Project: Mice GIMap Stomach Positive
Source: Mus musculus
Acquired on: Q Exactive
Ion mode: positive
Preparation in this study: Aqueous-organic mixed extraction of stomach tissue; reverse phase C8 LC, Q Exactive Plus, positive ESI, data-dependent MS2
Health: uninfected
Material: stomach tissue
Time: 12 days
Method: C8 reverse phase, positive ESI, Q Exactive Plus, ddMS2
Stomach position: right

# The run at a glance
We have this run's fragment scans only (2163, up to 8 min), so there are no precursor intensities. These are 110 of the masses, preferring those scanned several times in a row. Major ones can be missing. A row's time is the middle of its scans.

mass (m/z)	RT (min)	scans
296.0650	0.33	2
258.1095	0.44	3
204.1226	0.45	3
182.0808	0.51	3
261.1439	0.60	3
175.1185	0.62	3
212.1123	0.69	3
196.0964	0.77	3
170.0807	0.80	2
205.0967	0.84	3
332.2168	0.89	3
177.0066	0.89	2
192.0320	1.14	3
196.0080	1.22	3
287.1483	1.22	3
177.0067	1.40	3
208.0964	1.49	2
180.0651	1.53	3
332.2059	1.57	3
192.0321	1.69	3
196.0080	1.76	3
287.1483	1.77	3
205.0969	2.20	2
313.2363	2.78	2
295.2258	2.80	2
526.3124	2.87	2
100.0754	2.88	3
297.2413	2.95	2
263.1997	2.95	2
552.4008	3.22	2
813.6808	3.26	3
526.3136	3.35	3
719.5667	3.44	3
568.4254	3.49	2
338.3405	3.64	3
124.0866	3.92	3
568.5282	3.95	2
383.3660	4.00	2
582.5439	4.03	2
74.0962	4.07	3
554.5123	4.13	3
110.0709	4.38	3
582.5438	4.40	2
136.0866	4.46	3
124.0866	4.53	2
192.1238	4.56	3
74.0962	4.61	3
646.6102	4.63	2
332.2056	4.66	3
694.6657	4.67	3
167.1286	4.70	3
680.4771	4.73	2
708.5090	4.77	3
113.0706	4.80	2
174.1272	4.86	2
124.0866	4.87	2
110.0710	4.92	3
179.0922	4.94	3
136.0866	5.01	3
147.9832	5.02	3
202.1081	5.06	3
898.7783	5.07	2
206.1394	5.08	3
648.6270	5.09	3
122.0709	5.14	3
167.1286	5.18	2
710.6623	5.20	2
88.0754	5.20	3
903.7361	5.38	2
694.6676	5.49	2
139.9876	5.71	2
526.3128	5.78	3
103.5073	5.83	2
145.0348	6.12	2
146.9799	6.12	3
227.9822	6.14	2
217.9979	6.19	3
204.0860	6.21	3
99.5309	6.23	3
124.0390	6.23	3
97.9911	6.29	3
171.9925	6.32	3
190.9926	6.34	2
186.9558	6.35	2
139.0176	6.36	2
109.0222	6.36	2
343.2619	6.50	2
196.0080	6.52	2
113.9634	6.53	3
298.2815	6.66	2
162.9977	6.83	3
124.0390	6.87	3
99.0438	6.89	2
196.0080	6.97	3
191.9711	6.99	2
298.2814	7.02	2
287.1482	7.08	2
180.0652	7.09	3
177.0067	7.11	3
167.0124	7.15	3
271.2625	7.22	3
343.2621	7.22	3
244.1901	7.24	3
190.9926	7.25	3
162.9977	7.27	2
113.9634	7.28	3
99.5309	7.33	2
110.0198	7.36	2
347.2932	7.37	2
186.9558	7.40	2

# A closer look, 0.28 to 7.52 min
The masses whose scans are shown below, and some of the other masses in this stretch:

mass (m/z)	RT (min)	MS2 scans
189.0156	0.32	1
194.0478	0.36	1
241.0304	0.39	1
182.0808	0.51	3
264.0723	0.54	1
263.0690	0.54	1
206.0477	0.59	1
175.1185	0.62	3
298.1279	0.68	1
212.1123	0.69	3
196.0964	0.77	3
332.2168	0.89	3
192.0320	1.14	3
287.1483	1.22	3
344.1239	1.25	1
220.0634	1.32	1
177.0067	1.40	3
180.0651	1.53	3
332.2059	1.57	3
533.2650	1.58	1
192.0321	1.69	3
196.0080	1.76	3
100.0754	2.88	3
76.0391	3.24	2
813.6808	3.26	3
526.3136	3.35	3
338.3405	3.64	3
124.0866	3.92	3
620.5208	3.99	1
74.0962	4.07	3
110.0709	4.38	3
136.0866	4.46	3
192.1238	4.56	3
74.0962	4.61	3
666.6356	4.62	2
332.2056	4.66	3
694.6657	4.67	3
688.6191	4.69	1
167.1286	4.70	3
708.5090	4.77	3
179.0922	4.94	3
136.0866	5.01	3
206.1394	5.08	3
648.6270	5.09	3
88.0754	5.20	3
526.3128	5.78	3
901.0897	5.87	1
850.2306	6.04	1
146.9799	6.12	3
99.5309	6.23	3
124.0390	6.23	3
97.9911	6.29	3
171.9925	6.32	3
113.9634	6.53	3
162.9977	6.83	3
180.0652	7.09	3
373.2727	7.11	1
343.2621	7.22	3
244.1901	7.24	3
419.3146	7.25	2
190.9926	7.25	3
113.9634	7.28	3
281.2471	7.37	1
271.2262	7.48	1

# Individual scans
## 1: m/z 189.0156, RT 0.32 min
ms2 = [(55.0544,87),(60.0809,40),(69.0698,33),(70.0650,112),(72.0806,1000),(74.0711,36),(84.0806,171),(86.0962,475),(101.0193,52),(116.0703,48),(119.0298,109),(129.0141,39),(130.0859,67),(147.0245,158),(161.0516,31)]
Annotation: Formula: undetermined. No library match.

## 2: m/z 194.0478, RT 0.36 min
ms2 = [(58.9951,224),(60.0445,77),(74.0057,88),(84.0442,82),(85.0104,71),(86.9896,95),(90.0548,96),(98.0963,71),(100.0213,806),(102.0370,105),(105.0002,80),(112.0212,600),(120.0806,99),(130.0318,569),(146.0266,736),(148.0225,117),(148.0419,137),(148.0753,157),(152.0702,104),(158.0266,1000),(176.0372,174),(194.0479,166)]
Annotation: Ion C6H12NO4S+, likely [M+H]+ of C6H11NO4S; structure open. Estimated probability 0.91.
Candidates for C6H11NO4S [M+H]+, with the chance of each: 0.15 2-(1,2-dihydroxyethyl)-1,3-thiazolidine-4-carboxylic acid, O=C(O)C1CSC(C(O)CO)N1 | 0.85 not listed
Peak formulas, by exact mass: 194.0479 = precursor | 176.0372 = C6H10NO3S+ | 158.0266 = C6H8NO2S+ | 148.0419 = C5H10NO2S+ | 146.0266 = C5H8NO2S+ | 130.0318 = C5H8NOS+ | 112.0212 = C5H6NS+ | 105.0002 = C3H5O2S+ | 102.0370 = C4H8NS+ | 100.0213 = C4H6NS+ | 98.0963 = C6H12N+ | 90.0548 = C3H8NO2+ | 86.9896 = C3H3OS+ | 85.0104 = C4H5S+ | 84.0442 = C4H6NO+ | 74.0057 = C2H4NS+ | 60.0445 = C2H6NO+ | 58.9951 = C2H3S+

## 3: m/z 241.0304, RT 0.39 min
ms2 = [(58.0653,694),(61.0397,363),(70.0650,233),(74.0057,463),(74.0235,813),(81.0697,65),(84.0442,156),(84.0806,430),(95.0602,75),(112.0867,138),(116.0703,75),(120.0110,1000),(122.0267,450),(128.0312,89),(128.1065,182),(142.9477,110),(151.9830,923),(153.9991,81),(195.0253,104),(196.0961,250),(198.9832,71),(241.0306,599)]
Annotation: Tentative: Cystine (C6H12N2O4S2, [M+H]+), NC(CSSCC(N)C(=O)O)C(=O)O, or a close isomer.
Peak formulas, by exact mass: 241.0306 = precursor | 195.0253 = C5H11N2O2S2+ | 153.9991 = C3H8NO2S2+ | 151.9830 = C3H6NO2S2+ | 122.0267 = C3H8NO2S+ | 120.0110 = C3H6NO2S+ | 74.0235 = C2H4NO2+ | 74.0057 = C2H4NS+

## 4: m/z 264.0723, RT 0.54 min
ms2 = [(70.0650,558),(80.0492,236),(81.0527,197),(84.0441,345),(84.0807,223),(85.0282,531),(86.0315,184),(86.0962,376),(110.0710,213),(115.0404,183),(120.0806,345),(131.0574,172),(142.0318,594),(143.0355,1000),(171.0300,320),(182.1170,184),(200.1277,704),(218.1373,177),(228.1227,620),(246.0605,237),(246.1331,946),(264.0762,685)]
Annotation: Composition C9H15N2O5S+; not identified further. The selected precursor is its M+1 isotope peak. Estimated probability 0.94.

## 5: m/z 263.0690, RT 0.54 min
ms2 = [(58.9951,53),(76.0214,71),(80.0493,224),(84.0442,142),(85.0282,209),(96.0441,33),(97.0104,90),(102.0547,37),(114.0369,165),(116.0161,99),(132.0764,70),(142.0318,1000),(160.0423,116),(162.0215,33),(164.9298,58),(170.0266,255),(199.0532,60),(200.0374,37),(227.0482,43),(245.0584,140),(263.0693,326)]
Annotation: Composition C9H15N2O5S+; not identified further. Estimated probability 0.99.
Candidates for C9H16N2O6S [M+H-H2O]+, with the chance of each: 0.16 O=C(O)CCC(O)NC(CS)C(=O)NCC(=O)O (in silico) | 0.84 not listed
Peak formulas, by exact mass: 263.0693 = precursor | 245.0584 = C9H13N2O4S+ | 227.0482 = C9H11N2O3S+ | 199.0532 = C8H11N2O2S+ | 170.0266 = C7H8NO2S+ | 160.0423 = C6H10NO2S+ | 142.0318 = C6H8NOS+ | 116.0161 = C4H6NOS+ | 114.0369 = C5H8NS+ | 97.0104 = C5H5S+ | 85.0282 = C4H5O2+ | 84.0442 = C4H6NO+ | 80.0493 = C5H6N+ | 76.0214 = C2H6NS+ | 58.9951 = C2H3S+

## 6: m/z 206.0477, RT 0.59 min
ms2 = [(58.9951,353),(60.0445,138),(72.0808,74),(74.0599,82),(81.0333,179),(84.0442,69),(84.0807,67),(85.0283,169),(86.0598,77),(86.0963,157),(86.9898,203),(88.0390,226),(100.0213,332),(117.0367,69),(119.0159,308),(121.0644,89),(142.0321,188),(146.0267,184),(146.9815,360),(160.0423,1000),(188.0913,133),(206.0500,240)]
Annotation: Ion C7H12NO4S+, likely [M+H]+ of C7H11NO4S; structure open. Estimated probability 0.92. Likely class: Carboxylic acids and derivatives.
Peak formulas, by exact mass: 206.0500 = precursor | 160.0423 = C6H10NO2S+ | 146.0267 = C5H8NO2S+ | 142.0321 = C6H8NOS+ | 119.0159 = C4H7O2S+ | 117.0367 = C5H9OS+ | 100.0213 = C4H6NS+ | 88.0390 = C3H6NO2+ | 86.9898 = C3H3OS+ | 86.0963 = C5H12N+ | 86.0598 = C4H8NO+ | 85.0283 = C4H5O2+ | 84.0807 = C5H10N+ | 84.0442 = C4H6NO+ | 81.0333 = C5H5O+ | 74.0599 = C3H8NO+ | 72.0808 = C4H10N+ | 60.0445 = C2H6NO+ | 58.9951 = C2H3S+

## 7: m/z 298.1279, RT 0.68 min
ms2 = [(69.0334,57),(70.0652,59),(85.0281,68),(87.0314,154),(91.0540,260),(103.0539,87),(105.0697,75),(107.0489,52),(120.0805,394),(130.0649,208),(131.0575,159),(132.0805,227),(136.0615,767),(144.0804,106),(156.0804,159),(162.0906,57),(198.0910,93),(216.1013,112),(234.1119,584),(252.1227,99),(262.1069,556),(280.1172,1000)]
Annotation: Ion C14H20NO6+, likely [M+H]+ of C14H19NO6; structure open. Estimated probability 0.95.
Candidates for C14H19NO6 [M+H]+, with the chance of each: 0.17 O=C(O)C(Cc1ccccc1)NCC(=O)C(O)C(O)CO | 0.14 O=C(O)C(Cc1ccccc1)NCC1(O)OCC(O)C1O | 0.69 not listed
Peak formulas, by exact mass: 280.1172 = C14H18NO5+ | 262.1069 = C14H16NO4+ | 252.1227 = C13H18NO4+ | 234.1119 = C13H16NO3+ | 216.1013 = C13H14NO2+ | 198.0910 = C13H12NO+ | 162.0906 = C10H12NO+ | 156.0804 = C11H10N+ | 144.0804 = C10H10N+ | 132.0805 = C9H10N+ | 130.0649 = C9H8N+ | 120.0805 = C8H10N+ | 107.0489 = C7H7O+ | 105.0697 = C8H9+ | 103.0539 = C8H7+ | 91.0540 = C7H7+ | 85.0281 = C4H5O2+ | 70.0652 = C4H8N+ | 69.0334 = C4H5O+

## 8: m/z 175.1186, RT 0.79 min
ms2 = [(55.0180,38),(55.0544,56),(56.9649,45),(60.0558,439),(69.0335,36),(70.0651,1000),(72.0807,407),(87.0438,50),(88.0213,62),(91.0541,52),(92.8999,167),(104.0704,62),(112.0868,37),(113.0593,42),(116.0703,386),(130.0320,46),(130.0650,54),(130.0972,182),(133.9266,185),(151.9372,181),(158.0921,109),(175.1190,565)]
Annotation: Composition C6H15N4O2+; not identified further. Estimated probability 1.00. Likely class: Carboxylic acids and derivatives. May be an in-source fragment.
Peak formulas, by exact mass: 175.1190 = precursor | 158.0921 = C6H12N3O2+ | 130.0972 = C5H12N3O+ | 116.0703 = C5H10NO2+ | 104.0704 = C4H10NO2+ | 87.0438 = C4H7O2+ | 72.0807 = C4H10N+ | 70.0651 = C4H8N+ | 55.0544 = C4H7+

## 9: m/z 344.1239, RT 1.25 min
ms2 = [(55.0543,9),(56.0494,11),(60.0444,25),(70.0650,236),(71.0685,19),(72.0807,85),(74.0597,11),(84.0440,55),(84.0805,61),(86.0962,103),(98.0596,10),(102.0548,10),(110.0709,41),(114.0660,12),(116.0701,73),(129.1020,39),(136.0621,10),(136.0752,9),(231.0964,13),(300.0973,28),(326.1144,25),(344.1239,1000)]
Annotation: Ion C12H23N3NaO5S+, likely [M+Na]+ of C12H23N3O5S; structure open. This ion alone may not settle the call. Estimated probability 0.92.
Peak formulas, by exact mass: 344.1239 = precursor | 326.1144 = C12H21N3NaO4S+ | 300.0973 = C10H19N3NaO4S+ | 231.0964 = C9H15N2O5+ | 129.1020 = C6H13N2O+ | 116.0701 = C5H10NO2+ | 114.0660 = C4H8N3O+ | 110.0709 = C5H8N3+ | 102.0548 = C4H8NO2+ | 98.0596 = C5H8NO+ | 86.0962 = C5H12N+ | 84.0805 = C5H10N+ | 84.0440 = C4H6NO+ | 74.0597 = C3H8NO+ | 72.0807 = C4H10N+ | 70.0650 = C4H8N+ | 60.0444 = C2H6NO+ | 56.0494 = C3H6N+

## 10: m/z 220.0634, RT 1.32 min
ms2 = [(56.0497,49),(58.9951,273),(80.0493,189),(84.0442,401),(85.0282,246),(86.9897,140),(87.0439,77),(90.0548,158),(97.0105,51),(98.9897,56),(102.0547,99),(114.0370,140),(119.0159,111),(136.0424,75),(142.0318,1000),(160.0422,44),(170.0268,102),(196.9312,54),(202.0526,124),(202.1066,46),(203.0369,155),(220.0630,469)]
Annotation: Tentative composition C8H14NO4S+. Estimated probability 0.89.
Candidates for C8H13NO4S [M+H]+, with the chance of each: 0.15 COC(=O)C1CSC(CCC(=O)O)N1 (in silico) | 0.85 not listed
Peak formulas, by exact mass: 220.0630 = precursor | 203.0369 = C8H11O4S+ | 202.0526 = C8H12NO3S+ | 170.0268 = C7H8NO2S+ | 160.0422 = C6H10NO2S+ | 142.0318 = C6H8NOS+ | 136.0424 = C4H10NO2S+ | 119.0159 = C4H7O2S+ | 114.0370 = C5H8NS+ | 102.0547 = C4H8NO2+ | 98.9897 = C4H3OS+ | 97.0105 = C5H5S+ | 90.0548 = C3H8NO2+ | 87.0439 = C4H7O2+ | 86.9897 = C3H3OS+ | 85.0282 = C4H5O2+ | 84.0442 = C4H6NO+ | 80.0493 = C5H6N+ | 58.9951 = C2H3S+ | 56.0497 = C3H6N+

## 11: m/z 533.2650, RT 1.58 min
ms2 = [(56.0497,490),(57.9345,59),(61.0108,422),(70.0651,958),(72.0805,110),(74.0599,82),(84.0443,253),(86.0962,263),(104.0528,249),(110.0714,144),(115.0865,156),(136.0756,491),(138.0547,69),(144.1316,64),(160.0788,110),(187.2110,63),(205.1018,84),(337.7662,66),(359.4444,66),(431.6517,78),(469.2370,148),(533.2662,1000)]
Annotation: Small ions: 138.0547 C7H8NO2+, 136.0756 C8H10NO+, 115.0865 C5H11N2O+, 110.0714 C5H8N3+, 86.0962 C5H12N+, 84.0443 C4H6NO+, 74.0599 C3H8NO+, 72.0805 C4H10N+, 70.0651 C4H8N+, 56.0497 C3H6N+. Formula: undetermined. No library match.

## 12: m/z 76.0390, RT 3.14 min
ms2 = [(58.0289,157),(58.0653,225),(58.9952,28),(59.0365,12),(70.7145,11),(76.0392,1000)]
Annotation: Ion C2H6NO2+, likely [M+H]+ of C2H5NO2; structure open.

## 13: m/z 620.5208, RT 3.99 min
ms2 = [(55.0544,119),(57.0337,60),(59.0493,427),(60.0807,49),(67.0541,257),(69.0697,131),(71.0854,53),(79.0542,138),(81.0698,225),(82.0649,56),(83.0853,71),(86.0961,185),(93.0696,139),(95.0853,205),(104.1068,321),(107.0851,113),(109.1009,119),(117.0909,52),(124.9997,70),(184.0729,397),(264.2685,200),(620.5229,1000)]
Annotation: Small ions: 117.0909 C6H13O2+, 109.1009 C8H13+, 107.0851 C8H11+, 104.1068 C5H14NO+, 95.0853 C7H11+, 93.0696 C7H9+, 86.0961 C5H12N+, 83.0853 C6H11+, 82.0649 C5H8N+, 81.0698 C6H9+, 79.0542 C6H7+, 71.0854 C5H11+, 69.0697 C5H9+, 67.0541 C5H7+, 60.0807 C3H10N+, 59.0493 C3H7O+, 57.0337 C3H5O+, 55.0544 C4H7+. Formula: undetermined. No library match.

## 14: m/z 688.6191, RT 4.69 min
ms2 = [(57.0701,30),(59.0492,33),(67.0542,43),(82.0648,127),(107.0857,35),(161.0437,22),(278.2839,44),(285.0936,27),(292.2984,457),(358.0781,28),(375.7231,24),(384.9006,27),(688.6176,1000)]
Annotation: Tentatively the lipid Cer 42:1;O3 (C42H83NO4, [M+Na]+). This ion alone may not settle the call. Estimated probability 0.65.
Peak formulas, by exact mass: 688.6176 = precursor | 292.2984 = C20H38N+ | 278.2839 = C19H36N+ | 107.0857 = C8H11+ | 82.0648 = C5H8N+ | 67.0542 = C5H7+ | 59.0492 = C3H7O+ | 57.0701 = C4H9+

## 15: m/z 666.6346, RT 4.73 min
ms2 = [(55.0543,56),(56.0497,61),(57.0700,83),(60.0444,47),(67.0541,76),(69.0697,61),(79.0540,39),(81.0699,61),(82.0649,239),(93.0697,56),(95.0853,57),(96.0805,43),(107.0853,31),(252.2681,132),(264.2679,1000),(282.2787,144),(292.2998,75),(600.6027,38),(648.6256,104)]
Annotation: Appears at about the same time as scan 14, and together they fit one molecule, C42H83NO4, as [M+Na]+ there and [M+H]+ here. That would make the ion C42H84NO4+.
Peak formulas, by exact mass: 648.6256 = C42H82NO3+ | 292.2998 = C20H38N+ | 282.2787 = C18H36NO+ | 264.2679 = C18H34N+ | 252.2681 = C17H34N+ | 96.0805 = C6H10N+ | 95.0853 = C7H11+ | 93.0697 = C7H9+ | 82.0649 = C5H8N+ | 81.0699 = C6H9+ | 69.0697 = C5H9+ | 67.0541 = C5H7+ | 60.0444 = C2H6NO+ | 57.0700 = C4H9+ | 56.0497 = C3H6N+ | 55.0543 = C4H7+

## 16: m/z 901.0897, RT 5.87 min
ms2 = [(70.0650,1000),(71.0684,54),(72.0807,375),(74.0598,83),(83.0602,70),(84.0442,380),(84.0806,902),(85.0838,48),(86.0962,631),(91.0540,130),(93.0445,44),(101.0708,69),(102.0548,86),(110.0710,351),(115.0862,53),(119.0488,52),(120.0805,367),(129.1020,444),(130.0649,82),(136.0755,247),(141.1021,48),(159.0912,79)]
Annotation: Small ions: 159.0912 C10H11N2+, 136.0755 C8H10NO+, 130.0649 C9H8N+, 129.1020 C6H13N2O+, 120.0805 C8H10N+, 115.0862 C5H11N2O+, 110.0710 C5H8N3+, 102.0548 C4H8NO2+, 101.0708 C4H9N2O+, 91.0540 C7H7+, 86.0962 C5H12N+, 84.0806 C5H10N+, 84.0442 C4H6NO+, 83.0602 C4H7N2+, 74.0598 C3H8NO+, 72.0807 C4H10N+, 70.0650 C4H8N+. Formula: undetermined. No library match.

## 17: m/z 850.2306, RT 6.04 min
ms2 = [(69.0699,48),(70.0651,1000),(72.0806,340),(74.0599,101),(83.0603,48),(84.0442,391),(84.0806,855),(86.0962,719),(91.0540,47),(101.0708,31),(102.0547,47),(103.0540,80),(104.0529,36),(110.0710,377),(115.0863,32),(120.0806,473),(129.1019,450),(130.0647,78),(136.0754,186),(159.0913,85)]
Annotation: Small ions: 159.0913 C10H11N2+, 136.0754 C8H10NO+, 130.0647 C9H8N+, 129.1019 C6H13N2O+, 120.0806 C8H10N+, 110.0710 C5H8N3+, 103.0540 C8H7+, 86.0962 C5H12N+, 84.0806 C5H10N+, 84.0442 C4H6NO+, 74.0599 C3H8NO+, 72.0806 C4H10N+, 70.0651 C4H8N+. Formula: undetermined. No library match.

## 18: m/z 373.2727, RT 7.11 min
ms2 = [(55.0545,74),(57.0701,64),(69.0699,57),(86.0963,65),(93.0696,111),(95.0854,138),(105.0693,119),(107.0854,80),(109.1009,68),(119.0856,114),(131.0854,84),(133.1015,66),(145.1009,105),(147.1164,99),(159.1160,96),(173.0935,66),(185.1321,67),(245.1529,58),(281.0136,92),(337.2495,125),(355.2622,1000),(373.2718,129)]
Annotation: Composition C24H37O3+; not identified further. Estimated probability 1.00.
Peak formulas, by exact mass: 373.2718 = precursor | 355.2622 = C24H35O2+ | 245.1529 = C16H21O2+ | 185.1321 = C14H17+ | 159.1160 = C12H15+ | 147.1164 = C11H15+ | 145.1009 = C11H13+ | 133.1015 = C10H13+ | 131.0854 = C10H11+ | 119.0856 = C9H11+ | 109.1009 = C8H13+ | 107.0854 = C8H11+ | 105.0693 = C8H9+ | 95.0854 = C7H11+ | 93.0696 = C7H9+ | 69.0699 = C5H9+ | 57.0701 = C4H9+ | 55.0545 = C4H7+

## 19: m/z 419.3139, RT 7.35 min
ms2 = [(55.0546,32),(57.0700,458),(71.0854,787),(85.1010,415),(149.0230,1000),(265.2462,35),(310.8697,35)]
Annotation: Composition C26H43O4+; not identified further. Estimated probability 1.00.
Peak formulas, by exact mass: 149.0230 = C8H5O3+ | 85.1010 = C6H13+ | 71.0854 = C5H11+ | 57.0700 = C4H9+

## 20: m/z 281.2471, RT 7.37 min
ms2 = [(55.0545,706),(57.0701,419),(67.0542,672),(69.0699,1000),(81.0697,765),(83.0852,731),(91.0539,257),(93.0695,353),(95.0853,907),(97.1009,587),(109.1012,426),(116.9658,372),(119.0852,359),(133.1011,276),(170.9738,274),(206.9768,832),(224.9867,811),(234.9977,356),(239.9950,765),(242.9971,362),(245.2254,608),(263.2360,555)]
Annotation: Composition C18H33O2+; not identified further. Estimated probability 1.00.
Peak formulas, by exact mass: 263.2360 = C18H31O+ | 245.2254 = C18H29+ | 133.1011 = C10H13+ | 119.0852 = C9H11+ | 109.1012 = C8H13+ | 97.1009 = C7H13+ | 95.0853 = C7H11+ | 93.0695 = C7H9+ | 91.0539 = C7H7+ | 83.0852 = C6H11+ | 81.0697 = C6H9+ | 69.0699 = C5H9+ | 67.0542 = C5H7+ | 57.0701 = C4H9+ | 55.0545 = C4H7+

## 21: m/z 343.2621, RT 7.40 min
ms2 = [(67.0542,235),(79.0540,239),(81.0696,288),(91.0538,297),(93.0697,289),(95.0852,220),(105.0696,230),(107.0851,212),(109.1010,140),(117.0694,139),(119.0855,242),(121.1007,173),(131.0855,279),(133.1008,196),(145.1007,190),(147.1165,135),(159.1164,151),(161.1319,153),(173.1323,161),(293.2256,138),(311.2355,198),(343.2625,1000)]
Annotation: Composition C23H35O2+; not identified further. Estimated probability 1.00.
Peak formulas, by exact mass: 343.2625 = precursor | 311.2355 = C22H31O+ | 293.2256 = C22H29+ | 173.1323 = C13H17+ | 161.1319 = C12H17+ | 159.1164 = C12H15+ | 147.1165 = C11H15+ | 145.1007 = C11H13+ | 133.1008 = C10H13+ | 131.0855 = C10H11+ | 121.1007 = C9H13+ | 119.0855 = C9H11+ | 117.0694 = C9H9+ | 109.1010 = C8H13+ | 107.0851 = C8H11+ | 105.0696 = C8H9+ | 95.0852 = C7H11+ | 93.0697 = C7H9+ | 91.0538 = C7H7+ | 81.0696 = C6H9+ | 79.0540 = C6H7+ | 67.0542 = C5H7+

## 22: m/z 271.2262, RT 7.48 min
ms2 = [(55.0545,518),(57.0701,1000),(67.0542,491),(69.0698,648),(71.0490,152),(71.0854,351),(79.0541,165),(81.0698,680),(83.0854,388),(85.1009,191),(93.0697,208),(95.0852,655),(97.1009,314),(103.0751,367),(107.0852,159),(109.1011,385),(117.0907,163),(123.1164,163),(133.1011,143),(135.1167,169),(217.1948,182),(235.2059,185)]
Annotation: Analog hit: FA 18:2;O | [M+H]+ | delta -26.0157 | -C2H2. That gives C16H30O3 ([M+H]+). Probably C2H2 fewer; the site is not known. The scaffold is a hypothesis.
Peak formulas, by exact mass: 235.2059 = C16H27O+ | 217.1948 = C16H25+ | 135.1167 = C10H15+ | 133.1011 = C10H13+ | 123.1164 = C9H15+ | 109.1011 = C8H13+ | 107.0852 = C8H11+ | 97.1009 = C7H13+ | 95.0852 = C7H11+ | 93.0697 = C7H9+ | 85.1009 = C6H13+ | 83.0854 = C6H11+ | 81.0698 = C6H9+ | 79.0541 = C6H7+ | 71.0854 = C5H11+ | 71.0490 = C4H7O+ | 69.0698 = C5H9+ | 67.0542 = C5H7+ | 57.0701 = C4H9+ | 55.0545 = C4H7+

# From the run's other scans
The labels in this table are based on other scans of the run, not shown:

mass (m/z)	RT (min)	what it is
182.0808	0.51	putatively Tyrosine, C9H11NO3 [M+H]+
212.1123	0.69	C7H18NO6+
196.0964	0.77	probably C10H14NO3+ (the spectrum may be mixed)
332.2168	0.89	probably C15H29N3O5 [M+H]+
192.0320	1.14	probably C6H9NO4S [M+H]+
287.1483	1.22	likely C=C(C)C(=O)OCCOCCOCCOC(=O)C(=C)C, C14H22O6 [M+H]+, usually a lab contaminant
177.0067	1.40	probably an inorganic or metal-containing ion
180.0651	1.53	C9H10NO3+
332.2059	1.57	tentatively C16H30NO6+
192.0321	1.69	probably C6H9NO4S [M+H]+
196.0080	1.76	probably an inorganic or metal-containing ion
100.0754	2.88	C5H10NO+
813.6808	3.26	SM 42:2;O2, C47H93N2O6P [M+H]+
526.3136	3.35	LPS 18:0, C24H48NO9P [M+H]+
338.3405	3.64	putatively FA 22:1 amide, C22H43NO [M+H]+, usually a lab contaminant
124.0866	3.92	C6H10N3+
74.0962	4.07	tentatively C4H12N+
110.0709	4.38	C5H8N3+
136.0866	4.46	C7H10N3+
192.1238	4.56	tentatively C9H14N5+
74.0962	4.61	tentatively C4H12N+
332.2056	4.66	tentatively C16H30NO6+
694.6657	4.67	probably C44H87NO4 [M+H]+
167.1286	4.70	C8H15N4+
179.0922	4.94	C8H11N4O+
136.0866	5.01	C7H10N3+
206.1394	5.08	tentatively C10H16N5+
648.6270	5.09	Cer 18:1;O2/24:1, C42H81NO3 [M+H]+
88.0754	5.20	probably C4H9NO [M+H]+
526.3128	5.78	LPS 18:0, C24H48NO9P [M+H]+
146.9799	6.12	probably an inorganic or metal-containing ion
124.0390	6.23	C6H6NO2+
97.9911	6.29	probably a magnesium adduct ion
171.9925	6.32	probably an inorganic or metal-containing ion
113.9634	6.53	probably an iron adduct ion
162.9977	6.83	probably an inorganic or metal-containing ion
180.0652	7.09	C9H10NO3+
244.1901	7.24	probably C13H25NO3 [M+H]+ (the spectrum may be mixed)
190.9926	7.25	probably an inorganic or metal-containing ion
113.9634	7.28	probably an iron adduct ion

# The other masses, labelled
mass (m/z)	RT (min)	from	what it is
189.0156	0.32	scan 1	unknown
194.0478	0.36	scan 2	probably C6H11NO4S [M+H]+
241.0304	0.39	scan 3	tentatively Cystine or an isomer, C6H12N2O4S2 [M+H]+
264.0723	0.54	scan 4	perhaps an isotope peak of C9H15N2O5S+
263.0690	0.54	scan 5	C9H15N2O5S+
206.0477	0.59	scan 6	probably C7H11NO4S [M+H]+
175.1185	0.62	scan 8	C6H15N4O2+
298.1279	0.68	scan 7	probably C14H19NO6 [M+H]+
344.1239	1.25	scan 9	probably C12H23N3O5S [M+Na]+
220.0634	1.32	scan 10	tentatively C8H14NO4S+
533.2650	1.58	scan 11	unknown
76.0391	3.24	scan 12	probably C2H5NO2 [M+H]+
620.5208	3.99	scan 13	unknown
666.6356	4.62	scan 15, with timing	probably [M+H]+ of the molecule that gives 688.6191 (tentatively Cer 42:1;O3)
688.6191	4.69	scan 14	tentatively Cer 42:1;O3, C42H83NO4 [M+Na]+
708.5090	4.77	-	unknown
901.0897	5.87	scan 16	unknown
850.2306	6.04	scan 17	unknown
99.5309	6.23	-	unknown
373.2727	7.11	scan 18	C24H37O3+
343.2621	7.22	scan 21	C23H35O2+
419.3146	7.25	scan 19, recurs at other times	C26H43O4+ (perhaps background, or a peak's tail)
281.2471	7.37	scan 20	C18H33O2+
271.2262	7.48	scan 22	probably C16H30O3 [M+H]+

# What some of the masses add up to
- At 4.69 min, 2 masses probably come from one molecule, tentatively Cer 42:1;O3 (C42H83NO4): 688.6191 [M+Na]+ and 666.6356 [M+H]+.